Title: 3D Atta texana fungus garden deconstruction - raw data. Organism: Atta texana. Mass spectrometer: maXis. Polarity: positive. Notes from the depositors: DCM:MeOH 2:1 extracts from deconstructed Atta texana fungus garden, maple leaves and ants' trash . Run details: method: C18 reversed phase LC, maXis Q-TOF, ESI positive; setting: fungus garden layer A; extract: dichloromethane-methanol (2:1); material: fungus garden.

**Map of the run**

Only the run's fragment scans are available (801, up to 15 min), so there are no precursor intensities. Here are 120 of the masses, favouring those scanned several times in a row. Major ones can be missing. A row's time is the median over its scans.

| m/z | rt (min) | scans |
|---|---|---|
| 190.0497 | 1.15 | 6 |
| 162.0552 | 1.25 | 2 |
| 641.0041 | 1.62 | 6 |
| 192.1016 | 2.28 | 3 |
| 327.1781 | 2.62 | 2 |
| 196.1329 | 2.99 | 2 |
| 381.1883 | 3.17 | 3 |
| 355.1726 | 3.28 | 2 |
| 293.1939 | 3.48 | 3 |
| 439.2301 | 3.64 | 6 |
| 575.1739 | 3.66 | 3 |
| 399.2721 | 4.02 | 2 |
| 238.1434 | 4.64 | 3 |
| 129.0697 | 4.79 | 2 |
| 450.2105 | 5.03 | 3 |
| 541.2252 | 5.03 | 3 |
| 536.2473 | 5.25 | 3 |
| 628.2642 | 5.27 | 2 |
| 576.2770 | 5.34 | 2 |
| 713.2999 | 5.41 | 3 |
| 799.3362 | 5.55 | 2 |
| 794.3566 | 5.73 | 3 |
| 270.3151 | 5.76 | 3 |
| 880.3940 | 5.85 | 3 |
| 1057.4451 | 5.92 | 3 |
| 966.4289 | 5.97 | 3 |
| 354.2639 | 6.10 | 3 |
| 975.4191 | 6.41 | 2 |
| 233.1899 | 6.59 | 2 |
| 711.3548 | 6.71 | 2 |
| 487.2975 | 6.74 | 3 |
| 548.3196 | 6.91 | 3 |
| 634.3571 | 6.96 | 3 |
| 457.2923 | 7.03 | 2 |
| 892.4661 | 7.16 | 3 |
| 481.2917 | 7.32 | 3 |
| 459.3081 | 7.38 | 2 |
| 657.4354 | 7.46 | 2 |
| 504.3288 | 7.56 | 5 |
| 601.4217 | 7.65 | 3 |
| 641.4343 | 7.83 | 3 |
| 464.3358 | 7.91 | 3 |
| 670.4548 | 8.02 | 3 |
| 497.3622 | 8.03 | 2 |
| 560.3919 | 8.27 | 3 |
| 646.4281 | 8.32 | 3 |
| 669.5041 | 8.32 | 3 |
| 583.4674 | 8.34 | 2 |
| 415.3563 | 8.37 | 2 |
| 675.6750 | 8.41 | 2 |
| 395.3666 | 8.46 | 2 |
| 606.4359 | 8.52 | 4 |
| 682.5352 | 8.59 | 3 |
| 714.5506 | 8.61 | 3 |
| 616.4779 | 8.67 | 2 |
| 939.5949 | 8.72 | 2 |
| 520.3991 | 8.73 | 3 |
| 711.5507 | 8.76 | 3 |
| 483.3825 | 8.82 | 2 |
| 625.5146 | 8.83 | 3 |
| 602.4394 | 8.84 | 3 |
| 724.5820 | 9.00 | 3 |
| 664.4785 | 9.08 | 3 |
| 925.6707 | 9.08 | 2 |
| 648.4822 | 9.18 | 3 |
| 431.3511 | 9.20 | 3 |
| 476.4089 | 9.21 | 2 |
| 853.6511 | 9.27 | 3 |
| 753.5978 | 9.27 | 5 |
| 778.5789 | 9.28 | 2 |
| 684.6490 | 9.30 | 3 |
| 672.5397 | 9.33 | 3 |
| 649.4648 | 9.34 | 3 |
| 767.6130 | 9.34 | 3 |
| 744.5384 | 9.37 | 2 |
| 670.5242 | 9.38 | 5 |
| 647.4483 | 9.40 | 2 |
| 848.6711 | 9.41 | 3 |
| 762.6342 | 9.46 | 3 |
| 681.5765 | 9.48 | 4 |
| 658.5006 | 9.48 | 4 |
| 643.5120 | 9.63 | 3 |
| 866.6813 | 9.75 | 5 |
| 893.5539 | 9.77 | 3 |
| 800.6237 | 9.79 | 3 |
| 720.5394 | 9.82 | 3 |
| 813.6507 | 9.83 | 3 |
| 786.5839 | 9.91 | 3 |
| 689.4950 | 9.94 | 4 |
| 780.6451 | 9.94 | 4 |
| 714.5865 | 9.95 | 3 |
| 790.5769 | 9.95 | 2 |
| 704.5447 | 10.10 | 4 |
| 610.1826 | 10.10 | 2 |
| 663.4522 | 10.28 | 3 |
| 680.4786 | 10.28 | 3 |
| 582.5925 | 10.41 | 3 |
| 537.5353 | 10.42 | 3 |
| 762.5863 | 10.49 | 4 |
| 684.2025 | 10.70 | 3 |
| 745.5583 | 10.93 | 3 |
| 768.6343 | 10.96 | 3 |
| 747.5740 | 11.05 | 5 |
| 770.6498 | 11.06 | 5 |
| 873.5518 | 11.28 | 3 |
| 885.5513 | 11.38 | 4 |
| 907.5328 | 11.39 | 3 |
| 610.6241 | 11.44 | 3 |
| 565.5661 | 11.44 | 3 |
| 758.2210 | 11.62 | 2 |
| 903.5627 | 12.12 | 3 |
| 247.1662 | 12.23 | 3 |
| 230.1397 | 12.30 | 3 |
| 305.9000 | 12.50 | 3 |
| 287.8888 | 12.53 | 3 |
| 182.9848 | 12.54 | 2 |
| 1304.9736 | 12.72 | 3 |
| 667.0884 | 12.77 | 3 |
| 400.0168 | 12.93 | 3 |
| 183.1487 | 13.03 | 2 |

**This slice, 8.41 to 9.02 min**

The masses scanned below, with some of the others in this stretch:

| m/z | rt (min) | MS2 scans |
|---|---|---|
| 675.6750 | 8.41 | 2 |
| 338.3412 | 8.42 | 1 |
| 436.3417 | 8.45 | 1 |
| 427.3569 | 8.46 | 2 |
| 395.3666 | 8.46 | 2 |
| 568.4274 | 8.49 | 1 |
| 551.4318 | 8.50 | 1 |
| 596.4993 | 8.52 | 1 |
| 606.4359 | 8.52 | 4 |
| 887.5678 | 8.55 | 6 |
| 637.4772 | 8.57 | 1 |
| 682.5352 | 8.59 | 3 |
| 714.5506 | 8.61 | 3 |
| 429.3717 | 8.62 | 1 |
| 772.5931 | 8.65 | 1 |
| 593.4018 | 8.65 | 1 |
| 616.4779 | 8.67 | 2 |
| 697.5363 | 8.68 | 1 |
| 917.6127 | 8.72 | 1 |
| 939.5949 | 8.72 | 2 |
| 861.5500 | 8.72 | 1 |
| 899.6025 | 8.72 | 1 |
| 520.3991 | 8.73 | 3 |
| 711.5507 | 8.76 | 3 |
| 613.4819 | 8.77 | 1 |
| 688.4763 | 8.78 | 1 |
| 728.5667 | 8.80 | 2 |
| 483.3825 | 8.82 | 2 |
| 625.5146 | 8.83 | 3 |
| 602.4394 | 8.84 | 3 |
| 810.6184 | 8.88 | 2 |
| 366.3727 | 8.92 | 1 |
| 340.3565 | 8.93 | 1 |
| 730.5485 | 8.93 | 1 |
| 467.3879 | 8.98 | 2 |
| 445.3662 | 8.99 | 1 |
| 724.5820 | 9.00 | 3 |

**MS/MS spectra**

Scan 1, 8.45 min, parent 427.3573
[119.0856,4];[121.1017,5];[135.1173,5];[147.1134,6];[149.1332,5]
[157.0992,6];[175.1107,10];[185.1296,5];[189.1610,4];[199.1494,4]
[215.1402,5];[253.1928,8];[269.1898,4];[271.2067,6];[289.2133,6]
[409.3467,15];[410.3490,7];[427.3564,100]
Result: Likely formula C29H46O2 ([M+H]+, ion C29H47O2+). Class: Steroids and steroid derivatives.
Peaks: 119.0856 C9H11+; 121.1017 C9H13+; 135.1173 C10H15+; 149.1332 C11H17+; 175.1107 C12H15O+; 269.1898 C19H25O+; 271.2067 C19H27O+; 409.3467 C29H45O+ (H2O lost); 427.3564 precursor

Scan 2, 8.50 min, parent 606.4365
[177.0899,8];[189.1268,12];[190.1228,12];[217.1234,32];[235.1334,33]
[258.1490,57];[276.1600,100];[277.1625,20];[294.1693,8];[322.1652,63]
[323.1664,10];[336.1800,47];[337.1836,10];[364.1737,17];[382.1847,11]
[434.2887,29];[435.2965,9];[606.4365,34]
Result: Ion formula probably C35H60NO7+. A better scan would help confirm this.
Peaks: 177.0899 C11H13O2+; 189.1268 C13H17O+; 190.1228 C12H16NO+; 235.1334 C14H19O3+; 258.1490 C16H20NO2+; 276.1600 C16H22NO3+; 294.1693 C16H24NO4+; 322.1652 C17H24NO5+; 336.1800 C18H26NO5+; 364.1737 C19H26NO6+; 382.1847 C19H28NO7+; 434.2887 C25H40NO5+; 606.4365 precursor

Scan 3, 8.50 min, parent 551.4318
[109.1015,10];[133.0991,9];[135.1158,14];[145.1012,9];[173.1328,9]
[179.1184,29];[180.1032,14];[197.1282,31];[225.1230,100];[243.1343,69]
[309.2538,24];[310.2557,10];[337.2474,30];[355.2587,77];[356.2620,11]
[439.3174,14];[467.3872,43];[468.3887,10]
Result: Low-mass fragments fit 173.1328 C13H17+, 145.1012 C11H13+, 109.1015 C8H13+. No confident formula. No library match.

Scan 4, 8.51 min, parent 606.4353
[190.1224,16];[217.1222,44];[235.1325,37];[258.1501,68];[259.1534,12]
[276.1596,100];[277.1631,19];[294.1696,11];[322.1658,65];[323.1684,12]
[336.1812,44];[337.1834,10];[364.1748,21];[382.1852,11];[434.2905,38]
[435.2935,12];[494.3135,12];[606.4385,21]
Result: Ion formula probably C35H60NO7+. A better scan would help confirm this.
Peaks: 190.1224 C12H16NO+; 217.1222 C14H17O2+; 235.1325 C14H19O3+; 276.1596 C16H22NO3+; 294.1696 C16H24NO4+; 322.1658 C17H24NO5+; 336.1812 C18H26NO5+; 364.1748 C19H26NO6+; 382.1852 C19H28NO7+; 434.2905 C25H40NO5+; 606.4385 precursor

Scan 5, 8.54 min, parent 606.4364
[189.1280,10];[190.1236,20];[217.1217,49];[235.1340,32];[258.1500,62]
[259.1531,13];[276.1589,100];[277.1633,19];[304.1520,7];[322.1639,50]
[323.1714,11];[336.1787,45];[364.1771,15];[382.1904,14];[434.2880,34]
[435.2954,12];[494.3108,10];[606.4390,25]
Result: Ion formula probably C35H60NO7+. A better scan would help confirm this.
Peaks: 189.1280 C13H17O+; 217.1217 C14H17O2+; 276.1589 C16H22NO3+; 322.1639 C17H24NO5+; 323.1714 C17H25NO5+•; 336.1787 C18H26NO5+; 434.2880 C25H40NO5+; 435.2954 C25H41NO5+•; 494.3108 C27H44NO7+; 606.4390 precursor

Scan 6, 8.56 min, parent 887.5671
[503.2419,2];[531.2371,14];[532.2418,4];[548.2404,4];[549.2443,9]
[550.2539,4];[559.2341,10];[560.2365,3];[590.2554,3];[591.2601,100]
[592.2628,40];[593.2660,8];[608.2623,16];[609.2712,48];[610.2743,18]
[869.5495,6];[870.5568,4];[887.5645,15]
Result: Ion formula probably C55H75N4O6+. Another ion of the same compound would help confirm this.
Peaks: 531.2371 C33H31N4O3+; 548.2404 C35H34NO5+; 559.2341 C34H31N4O4+; 591.2601 C35H35N4O5+; 608.2623 C35H36N4O6+•; 609.2712 C35H37N4O6+; 887.5645 precursor

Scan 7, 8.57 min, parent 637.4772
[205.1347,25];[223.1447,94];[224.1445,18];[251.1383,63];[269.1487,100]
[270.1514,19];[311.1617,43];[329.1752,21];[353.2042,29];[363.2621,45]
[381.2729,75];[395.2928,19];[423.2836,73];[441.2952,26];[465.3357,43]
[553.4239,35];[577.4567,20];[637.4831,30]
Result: Ion formula probably C39H66NaO5+. Another ion of the same compound would help confirm this.

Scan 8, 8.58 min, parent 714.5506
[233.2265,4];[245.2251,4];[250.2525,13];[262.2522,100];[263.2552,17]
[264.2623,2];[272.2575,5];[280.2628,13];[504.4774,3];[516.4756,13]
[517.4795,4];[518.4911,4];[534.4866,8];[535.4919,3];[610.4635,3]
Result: Tentatively the lipid HexCer 34:2;O3 (C40H75NO9, [M+H]+).
Peaks: 245.2251 C18H29+; 250.2525 C17H32N+; 262.2522 C18H32N+; 272.2575 C16H34NO2+; 280.2628 C18H34NO+; 516.4756 C34H62NO2+; 534.4866 C34H64NO3+

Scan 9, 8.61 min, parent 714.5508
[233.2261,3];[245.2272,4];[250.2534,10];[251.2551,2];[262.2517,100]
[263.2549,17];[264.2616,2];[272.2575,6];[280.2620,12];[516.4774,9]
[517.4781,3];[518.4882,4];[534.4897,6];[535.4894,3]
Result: Tentatively the lipid HexCer 34:2;O3 (C40H75NO9, [M+H]+).
Peaks: 250.2534 C17H32N+; 262.2517 C18H32N+; 272.2575 C16H34NO2+; 280.2620 C18H34NO+; 516.4774 C34H62NO2+; 534.4897 C34H64NO3+

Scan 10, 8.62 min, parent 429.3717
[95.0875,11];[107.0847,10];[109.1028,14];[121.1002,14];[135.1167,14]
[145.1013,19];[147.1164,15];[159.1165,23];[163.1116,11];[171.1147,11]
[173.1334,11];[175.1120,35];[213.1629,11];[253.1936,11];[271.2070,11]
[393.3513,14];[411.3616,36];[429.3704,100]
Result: [M+H]+ of C29H48O2; a weak lead is CCC(CCC(C)C1CCC2C3C(=O)C=C4CC(O)CCC4(C)C3CCC12C)C(C)C or something close to it. Class: Steroids and steroid derivatives.
Peaks: 107.0847 C8H11+; 121.1002 C9H13+; 135.1167 C10H15+; 145.1013 C11H13+; 147.1164 C11H15+; 159.1165 C12H15+; 163.1116 C11H15O+; 175.1120 C12H15O+; 213.1629 C16H21+; 393.3513 C29H45+ (2 H2O lost); 411.3616 C29H47O+ (H2O lost)
Candidates for C29H48O2 [M+H]+, with the chance of each: CCC(CCC(C)C1CCC2C3C(=O)C=C4CC(O)CCC4(C)C3CCC12C)C(C)C: 24%; 6alpha-hydroxystigmast-4-en-3-one, CCC(CCC(C)C1CCC2C3CC(O)C4=CC(=O)CCC4(C)C3CCC12C)C(C)C: 10%; CCC(CCC(C)C1CCC2C3C(C=O)=C4CC(O)CCC4(C)C3CCC12C)C(C)C: 5%; not listed: 61%

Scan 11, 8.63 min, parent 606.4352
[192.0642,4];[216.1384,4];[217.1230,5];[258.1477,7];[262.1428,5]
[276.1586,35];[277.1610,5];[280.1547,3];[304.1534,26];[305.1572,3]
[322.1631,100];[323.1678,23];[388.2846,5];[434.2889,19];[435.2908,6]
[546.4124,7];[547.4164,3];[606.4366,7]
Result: Ion formula probably C35H60NO7+. A better scan would help confirm this.
Peaks: 216.1384 C14H18NO+; 217.1230 C14H17O2+; 258.1477 C16H20NO2+; 262.1428 C15H20NO3+; 276.1586 C16H22NO3+; 304.1534 C17H22NO4+; 322.1631 C17H24NO5+; 388.2846 C24H38NO3+; 434.2889 C25H40NO5+; 546.4124 C33H56NO5+ (C2H4O2 lost); 606.4366 precursor

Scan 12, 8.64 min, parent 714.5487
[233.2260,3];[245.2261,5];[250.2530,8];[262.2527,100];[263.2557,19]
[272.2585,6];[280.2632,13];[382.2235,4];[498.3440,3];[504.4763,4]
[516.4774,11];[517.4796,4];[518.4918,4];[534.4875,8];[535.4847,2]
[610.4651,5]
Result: Tentatively the lipid HexCer 34:2;O3 (C40H75NO9, [M+H]+).
Peaks: 245.2261 C18H29+; 250.2530 C17H32N+; 262.2527 C18H32N+; 272.2585 C16H34NO2+; 280.2632 C18H34NO+; 382.2235 C20H32NO6+; 516.4774 C34H62NO2+; 518.4918 C34H64NO2+; 534.4875 C34H64NO3+; 610.4651 C35H64NO7+

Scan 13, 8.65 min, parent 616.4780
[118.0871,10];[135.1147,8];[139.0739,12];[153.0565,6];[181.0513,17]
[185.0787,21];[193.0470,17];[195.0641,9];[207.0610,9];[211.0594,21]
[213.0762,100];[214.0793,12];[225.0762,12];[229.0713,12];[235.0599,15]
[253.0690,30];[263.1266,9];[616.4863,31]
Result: Likely siloxane background ion. A better scan would help confirm this.

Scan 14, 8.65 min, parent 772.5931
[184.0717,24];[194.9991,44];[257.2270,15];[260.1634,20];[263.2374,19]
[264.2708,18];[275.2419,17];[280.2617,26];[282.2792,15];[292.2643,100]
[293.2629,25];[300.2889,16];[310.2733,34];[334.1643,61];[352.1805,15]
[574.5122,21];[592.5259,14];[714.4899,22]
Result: Ion formula probably C43H82NO10+. A better scan would help confirm this.
Peaks: 257.2270 C19H29+; 260.1634 C16H22NO2+; 263.2374 C18H31O+; 282.2792 C18H36NO+; 292.2643 C19H34NO+; 300.2889 C18H38NO2+; 310.2733 C19H36NO2+; 334.1643 C18H24NO5+; 574.5122 C41H66O+•

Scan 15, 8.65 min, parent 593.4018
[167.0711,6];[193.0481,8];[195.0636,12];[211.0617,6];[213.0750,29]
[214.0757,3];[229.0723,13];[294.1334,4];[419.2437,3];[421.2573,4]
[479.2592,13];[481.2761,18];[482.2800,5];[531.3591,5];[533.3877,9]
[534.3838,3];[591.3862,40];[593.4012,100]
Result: Likely formula C32H58O8 ([M+Na]+, ion C32H58NaO8+).

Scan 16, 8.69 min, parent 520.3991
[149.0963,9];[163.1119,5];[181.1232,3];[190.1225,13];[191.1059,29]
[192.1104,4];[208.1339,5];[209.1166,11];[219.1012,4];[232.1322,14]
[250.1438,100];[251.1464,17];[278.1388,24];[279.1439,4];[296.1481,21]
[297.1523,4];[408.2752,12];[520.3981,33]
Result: Formula candidates: C31H54NO5+ 0.87. If C31H54NO5+: fragments: 408.2752 C23H38NO5+, 296.1481 C15H22NO5+, 278.1388 C15H20NO4+, 250.1438 C14H20NO3+, 232.1322 C14H18NO2+, 219.1012 C13H15O3+, 209.1166 C12H17O3+, 208.1339 C12H18NO2+, 191.1059 C12H15O2+, 190.1225 C12H16NO+, 163.1119 C11H15O+, 149.0963 C10H13O+. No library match.

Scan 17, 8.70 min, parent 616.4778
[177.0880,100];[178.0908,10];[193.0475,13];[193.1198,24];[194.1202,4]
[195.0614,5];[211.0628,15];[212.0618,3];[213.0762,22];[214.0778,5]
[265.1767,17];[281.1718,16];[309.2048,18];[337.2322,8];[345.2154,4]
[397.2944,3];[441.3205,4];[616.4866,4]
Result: Likely siloxane background ion. A better scan would help confirm this.

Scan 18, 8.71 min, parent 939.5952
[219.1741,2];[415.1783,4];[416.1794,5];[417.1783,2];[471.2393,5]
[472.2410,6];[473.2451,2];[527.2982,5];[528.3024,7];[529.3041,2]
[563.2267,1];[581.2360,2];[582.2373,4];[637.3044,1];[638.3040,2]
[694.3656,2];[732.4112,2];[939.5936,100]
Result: Ion formula probably C56H84NaO10+.
Peaks: 219.1741 C15H23O+; 416.1794 C21H29NaO7+•; 471.2393 C27H35O7+; 638.3040 C34H47NaO10+•; 694.3656 C38H55NaO10+•; 939.5936 precursor
Candidates for C56H84O10 [M+Na]+, with the chance of each: CC(C)(C)c1cc(CCC(=O)OCC(CO)(COC(=O)CCc2cc(C(C)(C)C)c(O)c(C(C)(C)C)c2)COC(=O)CCc2cc(C(C)(C)C)c(O)c(C(C)(C)C)c2)cc(C(C)(C)C)c1O: 38%; not listed: 62%

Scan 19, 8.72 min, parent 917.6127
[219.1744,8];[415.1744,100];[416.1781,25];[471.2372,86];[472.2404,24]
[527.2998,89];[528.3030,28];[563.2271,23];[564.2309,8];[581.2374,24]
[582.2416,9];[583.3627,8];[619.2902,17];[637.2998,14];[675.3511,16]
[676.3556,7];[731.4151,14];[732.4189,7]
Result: Tentatively CC(C)(C)c1cc(CCC(=O)OCC(CO)(COC(=O)CCc2cc(C(C)(C)C)c(O)c(C(C)(C)C)c2)COC(=O)CCc2cc(C(C)(C)C)c(O)c(C(C)(C)C)c2)cc(C(C)(C)C)c1O (C56H84O10, [M+H]+). A better scan would help confirm this.
Peaks: 219.1744 C15H23O+; 415.1744 C23H27O7+; 471.2372 C27H35O7+; 527.2998 C31H43O7+; 563.2271 C32H35O9+; 581.2374 C32H37O10+; 583.3627 C35H51O7+; 619.2902 C36H43O9+; 637.2998 C36H45O10+; 675.3511 C40H51O9+; 731.4151 C44H59O9+
Candidates for C56H84O10 [M+H]+, with the chance of each: CC(C)(C)c1cc(CCC(=O)OCC(CO)(COC(=O)CCc2cc(C(C)(C)C)c(O)c(C(C)(C)C)c2)COC(=O)CCc2cc(C(C)(C)C)c(O)c(C(C)(C)C)c2)cc(C(C)(C)C)c1O: 60%; not listed: 40%

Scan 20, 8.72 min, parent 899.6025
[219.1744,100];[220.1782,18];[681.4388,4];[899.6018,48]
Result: Ion formula probably C56H83O9+.
Peaks: 219.1744 C15H23O+; 899.6018 precursor
Candidates for C56H84O10 [M+H-H2O]+, with the chance of each: CC(C)(C)c1cc(CCC(=O)OCC(CO)(COC(=O)CCc2cc(C(C)(C)C)c(O)c(C(C)(C)C)c2)COC(=O)CCc2cc(C(C)(C)C)c(O)c(C(C)(C)C)c2)cc(C(C)(C)C)c1O: 32%; not listed: 68%

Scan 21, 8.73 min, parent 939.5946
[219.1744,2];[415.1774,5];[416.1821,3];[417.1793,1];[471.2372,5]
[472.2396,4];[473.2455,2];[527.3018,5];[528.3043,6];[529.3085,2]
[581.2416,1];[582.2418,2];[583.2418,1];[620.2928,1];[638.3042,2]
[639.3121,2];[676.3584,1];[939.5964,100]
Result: Elutes with scan 19, and the two masses fit one molecule, C56H84O10, as [M+H]+ there and [M+Na]+ here. The ion is then C56H84NaO10+.
Peaks: 219.1744 C15H23O+; 472.2396 C34H32O2+•; 527.3018 C31H43O7+; 528.3043 C29H45NaO7+•; 582.2418 C30H39NaO10+•; 620.2928 C34H45NaO9+•; 638.3042 C34H47NaO10+•; 639.3121 C34H48NaO10+; 939.5964 precursor
Candidates for C56H84O10 [M+Na]+, with the chance of each: CC(C)(C)c1cc(CCC(=O)OCC(CO)(COC(=O)CCc2cc(C(C)(C)C)c(O)c(C(C)(C)C)c2)COC(=O)CCc2cc(C(C)(C)C)c(O)c(C(C)(C)C)c2)cc(C(C)(C)C)c1O: 38%; not listed: 62%

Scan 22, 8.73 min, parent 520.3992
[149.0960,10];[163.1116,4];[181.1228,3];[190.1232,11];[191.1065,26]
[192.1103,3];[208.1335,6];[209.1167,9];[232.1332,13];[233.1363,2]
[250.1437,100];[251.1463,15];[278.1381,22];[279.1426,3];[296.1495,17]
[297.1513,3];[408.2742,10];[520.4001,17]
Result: Formula candidates: C31H54NO5+ 0.88. If C31H54NO5+: peaks explained: 408.2742 C23H38NO5+, 296.1495 C15H22NO5+, 278.1381 C15H20NO4+, 250.1437 C14H20NO3+, 232.1332 C14H18NO2+, 209.1167 C12H17O3+, 208.1335 C12H18NO2+, 191.1065 C12H15O2+, 190.1232 C12H16NO+, 163.1116 C11H15O+, 149.0960 C10H13O+. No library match.

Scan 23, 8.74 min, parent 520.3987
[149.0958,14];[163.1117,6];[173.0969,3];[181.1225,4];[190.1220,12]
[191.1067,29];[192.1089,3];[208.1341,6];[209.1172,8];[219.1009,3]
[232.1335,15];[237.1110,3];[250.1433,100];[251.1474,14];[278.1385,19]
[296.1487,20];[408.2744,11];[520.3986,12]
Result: Formula candidates: C31H54NO5+ 0.82. If C31H54NO5+: fragments: 408.2744 C23H38NO5+, 296.1487 C15H22NO5+, 278.1385 C15H20NO4+, 250.1433 C14H20NO3+, 232.1335 C14H18NO2+, 209.1172 C12H17O3+, 191.1067 C12H15O2+, 190.1220 C12H16NO+, 181.1225 C11H17O2+, 163.1117 C11H15O+, 149.0958 C10H13O+. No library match.

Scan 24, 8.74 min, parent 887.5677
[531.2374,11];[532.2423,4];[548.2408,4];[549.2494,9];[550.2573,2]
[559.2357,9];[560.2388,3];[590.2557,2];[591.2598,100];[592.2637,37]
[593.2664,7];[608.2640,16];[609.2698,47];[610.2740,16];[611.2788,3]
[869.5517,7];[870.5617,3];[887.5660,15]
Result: Ion formula probably C55H75N4O6+. Another ion of the same compound would help confirm this.
Peaks: 531.2374 C33H31N4O3+; 548.2408 C35H34NO5+; 549.2494 C33H33N4O4+; 559.2357 C34H31N4O4+; 591.2598 C35H35N4O5+; 608.2640 C35H36N4O6+•; 609.2698 C35H37N4O6+; 887.5660 precursor

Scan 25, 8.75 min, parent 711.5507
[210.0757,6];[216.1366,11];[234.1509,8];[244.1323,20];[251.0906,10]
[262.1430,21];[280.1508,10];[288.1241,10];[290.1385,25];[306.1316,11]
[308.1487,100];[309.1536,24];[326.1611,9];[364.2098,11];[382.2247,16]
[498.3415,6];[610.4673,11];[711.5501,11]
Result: Formula candidates: C40H75N2O8+ 0.40. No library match.

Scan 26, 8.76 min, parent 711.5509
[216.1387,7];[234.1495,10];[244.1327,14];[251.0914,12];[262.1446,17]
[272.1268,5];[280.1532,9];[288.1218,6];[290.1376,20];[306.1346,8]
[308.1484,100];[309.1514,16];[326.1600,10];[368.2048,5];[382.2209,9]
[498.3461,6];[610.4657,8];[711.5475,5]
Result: Formula candidates: C40H75N2O8+ 0.40. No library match.

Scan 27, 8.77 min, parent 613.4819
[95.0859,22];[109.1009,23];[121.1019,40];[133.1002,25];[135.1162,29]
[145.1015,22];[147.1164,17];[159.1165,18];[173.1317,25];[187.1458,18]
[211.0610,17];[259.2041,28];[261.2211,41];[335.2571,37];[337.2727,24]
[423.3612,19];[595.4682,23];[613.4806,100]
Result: Likely formula C39H64O5 ([M+H]+, ion C39H65O5+).
Peaks: 95.0859 C7H11+; 109.1009 C8H13+; 121.1019 C9H13+; 133.1002 C10H13+; 135.1162 C10H15+; 145.1015 C11H13+; 147.1164 C11H15+; 159.1165 C12H15+; 173.1317 C13H17+; 211.0610 C10H11O5+; 259.2041 C18H27O+; 261.2211 C18H29O+; 335.2571 C21H35O3+; 337.2727 C21H37O3+; 423.3612 C30H47O+; 613.4806 precursor

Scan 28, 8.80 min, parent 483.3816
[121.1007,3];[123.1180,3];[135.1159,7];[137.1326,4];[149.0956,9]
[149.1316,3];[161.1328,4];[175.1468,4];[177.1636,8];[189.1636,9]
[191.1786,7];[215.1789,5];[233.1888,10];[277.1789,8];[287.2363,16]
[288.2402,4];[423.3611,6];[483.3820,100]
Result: [M+H]+ of C32H50O3; a weak lead is CC(=O)OC1CCC2(C)C(CCC3(C)C2C(=O)C=C2C4C(C)C(C)CCC4(C)CCC23C)C1(C)C or something close to it. Class: Prenol lipids.
Peaks: 121.1007 C9H13+; 135.1159 C10H15+; 137.1326 C10H17+; 149.0956 C10H13O+; 149.1316 C11H17+; 161.1328 C12H17+; 177.1636 C13H21+; 189.1636 C14H21+; 191.1786 C14H23+; 215.1789 C16H23+; 233.1888 C16H25O+; 277.1789 C17H25O3+; 287.2363 C20H31O+; 423.3611 C30H47O+ (C2H4O2 lost); 483.3820 precursor
Candidates for C32H50O3 [M+H]+, with the chance of each: CC(=O)OC1CCC2(C)C(CCC3(C)C2C(=O)C=C2C4C(C)C(C)CCC4(C)CCC23C)C1(C)C: 17%; CC(=O)OC1CCC2(C)C(CCC3(C)C2C(=O)C=C2C4CC(C)(C)CCC4(C)CCC23C)C1(C)C: 9%; CC(=O)OC1CCC2(C)C3=CC(=O)C4C5CC(C)(C)CCC5(C)CCC4(C)C3(C)CCC2C1(C)C: 4%; CC(=O)OC1CCC2(C)C(CCC3(C)C2C(=O)C=C2C4C(C(C)C)CCC4(C)CCC23C)C1(C)C: 4%; not listed: 66%

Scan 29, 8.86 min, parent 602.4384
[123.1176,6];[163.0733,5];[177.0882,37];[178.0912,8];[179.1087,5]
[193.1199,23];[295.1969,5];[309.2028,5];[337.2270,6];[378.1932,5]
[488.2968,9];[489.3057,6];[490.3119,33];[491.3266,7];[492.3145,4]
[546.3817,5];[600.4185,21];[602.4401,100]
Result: Ion formula probably C34H61NNaO6+.
Peaks: 123.1176 C9H15+; 163.0733 C8H12NaO2+; 177.0882 C9H14NaO2+; 193.1199 C10H18NaO2+; 309.2028 C16H30NaO4+; 488.2968 C26H43NNaO6+; 489.3057 C26H44NNaO6+•; 490.3119 C26H45NNaO6+; 602.4401 precursor

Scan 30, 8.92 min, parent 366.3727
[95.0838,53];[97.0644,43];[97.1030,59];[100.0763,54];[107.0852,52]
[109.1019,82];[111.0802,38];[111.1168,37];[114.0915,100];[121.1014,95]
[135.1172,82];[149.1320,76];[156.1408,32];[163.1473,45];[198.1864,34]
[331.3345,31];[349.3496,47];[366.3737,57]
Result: Tentatively the lipid FA 24:1 amide (C24H47NO, [M+H]+).
Peaks: 97.0644 C6H9O+; 100.0763 C5H10NO+; 107.0852 C8H11+; 109.1019 C8H13+; 111.0802 C7H11O+; 111.1168 C8H15+; 114.0915 C6H12NO+; 121.1014 C9H13+; 135.1172 C10H15+; 149.1320 C11H17+; 163.1473 C12H19+; 331.3345 C24H43+ (H2O + NH3 lost); 366.3737 precursor

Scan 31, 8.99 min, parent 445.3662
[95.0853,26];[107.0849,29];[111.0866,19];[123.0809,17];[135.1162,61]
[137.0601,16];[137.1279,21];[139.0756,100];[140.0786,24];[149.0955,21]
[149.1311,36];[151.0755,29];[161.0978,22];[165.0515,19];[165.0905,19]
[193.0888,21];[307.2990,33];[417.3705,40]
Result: Ion formula probably C29H49O3+.
Peaks: 95.0853 C7H11+; 107.0849 C8H11+; 123.0809 C8H11O+; 135.1162 C10H15+; 137.0601 C8H9O2+; 139.0756 C8H11O2+; 149.0955 C10H13O+; 151.0755 C9H11O2+; 165.0905 C10H13O2+; 307.2990 C21H39O+; 417.3705 C28H49O2+ (CO lost)

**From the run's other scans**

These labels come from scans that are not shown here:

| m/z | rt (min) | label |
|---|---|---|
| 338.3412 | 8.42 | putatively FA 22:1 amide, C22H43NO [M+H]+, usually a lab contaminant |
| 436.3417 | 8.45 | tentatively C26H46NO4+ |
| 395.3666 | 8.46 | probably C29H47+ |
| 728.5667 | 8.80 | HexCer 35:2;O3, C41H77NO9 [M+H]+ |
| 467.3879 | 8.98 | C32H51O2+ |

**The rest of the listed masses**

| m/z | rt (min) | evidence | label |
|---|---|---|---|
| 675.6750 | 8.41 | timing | probably [2M+H]+ of the molecule that gives 338.3412 (putatively FA 22:1 amide), usually a lab contaminant |
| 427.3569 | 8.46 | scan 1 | probably C29H46O2 [M+H]+ |
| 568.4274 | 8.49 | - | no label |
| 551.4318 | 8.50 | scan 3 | no label |
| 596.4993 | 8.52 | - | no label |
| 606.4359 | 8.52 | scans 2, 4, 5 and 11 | tentatively C35H60NO7+ |
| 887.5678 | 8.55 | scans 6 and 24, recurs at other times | tentatively C55H75N4O6+ (perhaps background, or a peak's tail) |
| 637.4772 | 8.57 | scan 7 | tentatively C39H66NaO5+ |
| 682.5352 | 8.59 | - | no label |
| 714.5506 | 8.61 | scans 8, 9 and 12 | tentatively HexCer 34:2;O3, C40H75NO9 [M+H]+ |
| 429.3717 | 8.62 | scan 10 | tentatively CCC(CCC(C)C1CCC2C3C(=O)C=C4CC(O)CCC4(C)C3CCC12C)C(C)C or an isomer, C29H48O2 [M+H]+ |
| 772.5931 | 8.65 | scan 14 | tentatively C43H82NO10+ |
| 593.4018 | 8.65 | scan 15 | probably C32H58O8 [M+Na]+ |
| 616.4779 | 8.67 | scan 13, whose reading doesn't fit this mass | no label |
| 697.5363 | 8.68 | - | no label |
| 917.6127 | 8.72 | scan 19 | tentatively CC(C)(C)c1cc(CCC(=O)OCC(CO)(COC(=O)CCc2cc(C(C)(C)C)c(O)c(C(C)(C)C)c2)COC(=O)CCc2cc(C(C)(C)C)c(O)c(C(C)(C)C)c2)cc(C(C)(C)C)c1O, C56H84O10 [M+H]+, usually a lab contaminant |
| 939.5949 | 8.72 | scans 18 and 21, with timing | probably [M+Na]+ of the molecule that gives 917.6127 (C56H84O10), usually a lab contaminant |
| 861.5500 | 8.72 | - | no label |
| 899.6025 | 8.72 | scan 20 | tentatively C56H83O9+ |
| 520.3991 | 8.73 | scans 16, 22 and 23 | no label |
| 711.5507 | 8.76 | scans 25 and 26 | no label |
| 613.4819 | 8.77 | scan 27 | probably C39H64O5 [M+H]+ |
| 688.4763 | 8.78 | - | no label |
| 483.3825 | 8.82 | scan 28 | tentatively CC(=O)OC1CCC2(C)C(CCC3(C)C2C(=O)C=C2C4C(C)C(C)CCC4(C)CCC23C)C1(C)C or an isomer, C32H50O3 [M+H]+ |
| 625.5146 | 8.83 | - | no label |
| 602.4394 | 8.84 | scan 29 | tentatively C34H61NNaO6+ |
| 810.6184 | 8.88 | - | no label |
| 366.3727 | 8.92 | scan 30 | tentatively FA 24:1 amide, C24H47NO [M+H]+, usually a lab contaminant |
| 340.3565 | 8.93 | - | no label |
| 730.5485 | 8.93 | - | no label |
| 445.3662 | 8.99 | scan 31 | tentatively C29H49O3+ |
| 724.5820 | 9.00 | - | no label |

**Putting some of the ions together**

- At 8.42 min, 2 masses probably come from one molecule, putatively FA 22:1 amide (C22H43NO), usually a lab contaminant: 338.3412 [M+H]+ and 675.6750 [2M+H]+.
- At 8.72 min, 2 masses probably come from one molecule, tentatively CC(C)(C)c1cc(CCC(=O)OCC(CO)(COC(=O)CCc2cc(C(C)(C)C)c(O)c(C(C)(C)C)c2)COC(=O)CCc2cc(C(C)(C)C)c(O)c(C(C)(C)C)c2)cc(C(C)(C)C)c1O (C56H84O10), usually a lab contaminant: 917.6127 [M+H]+ and 939.5949 [M+Na]+.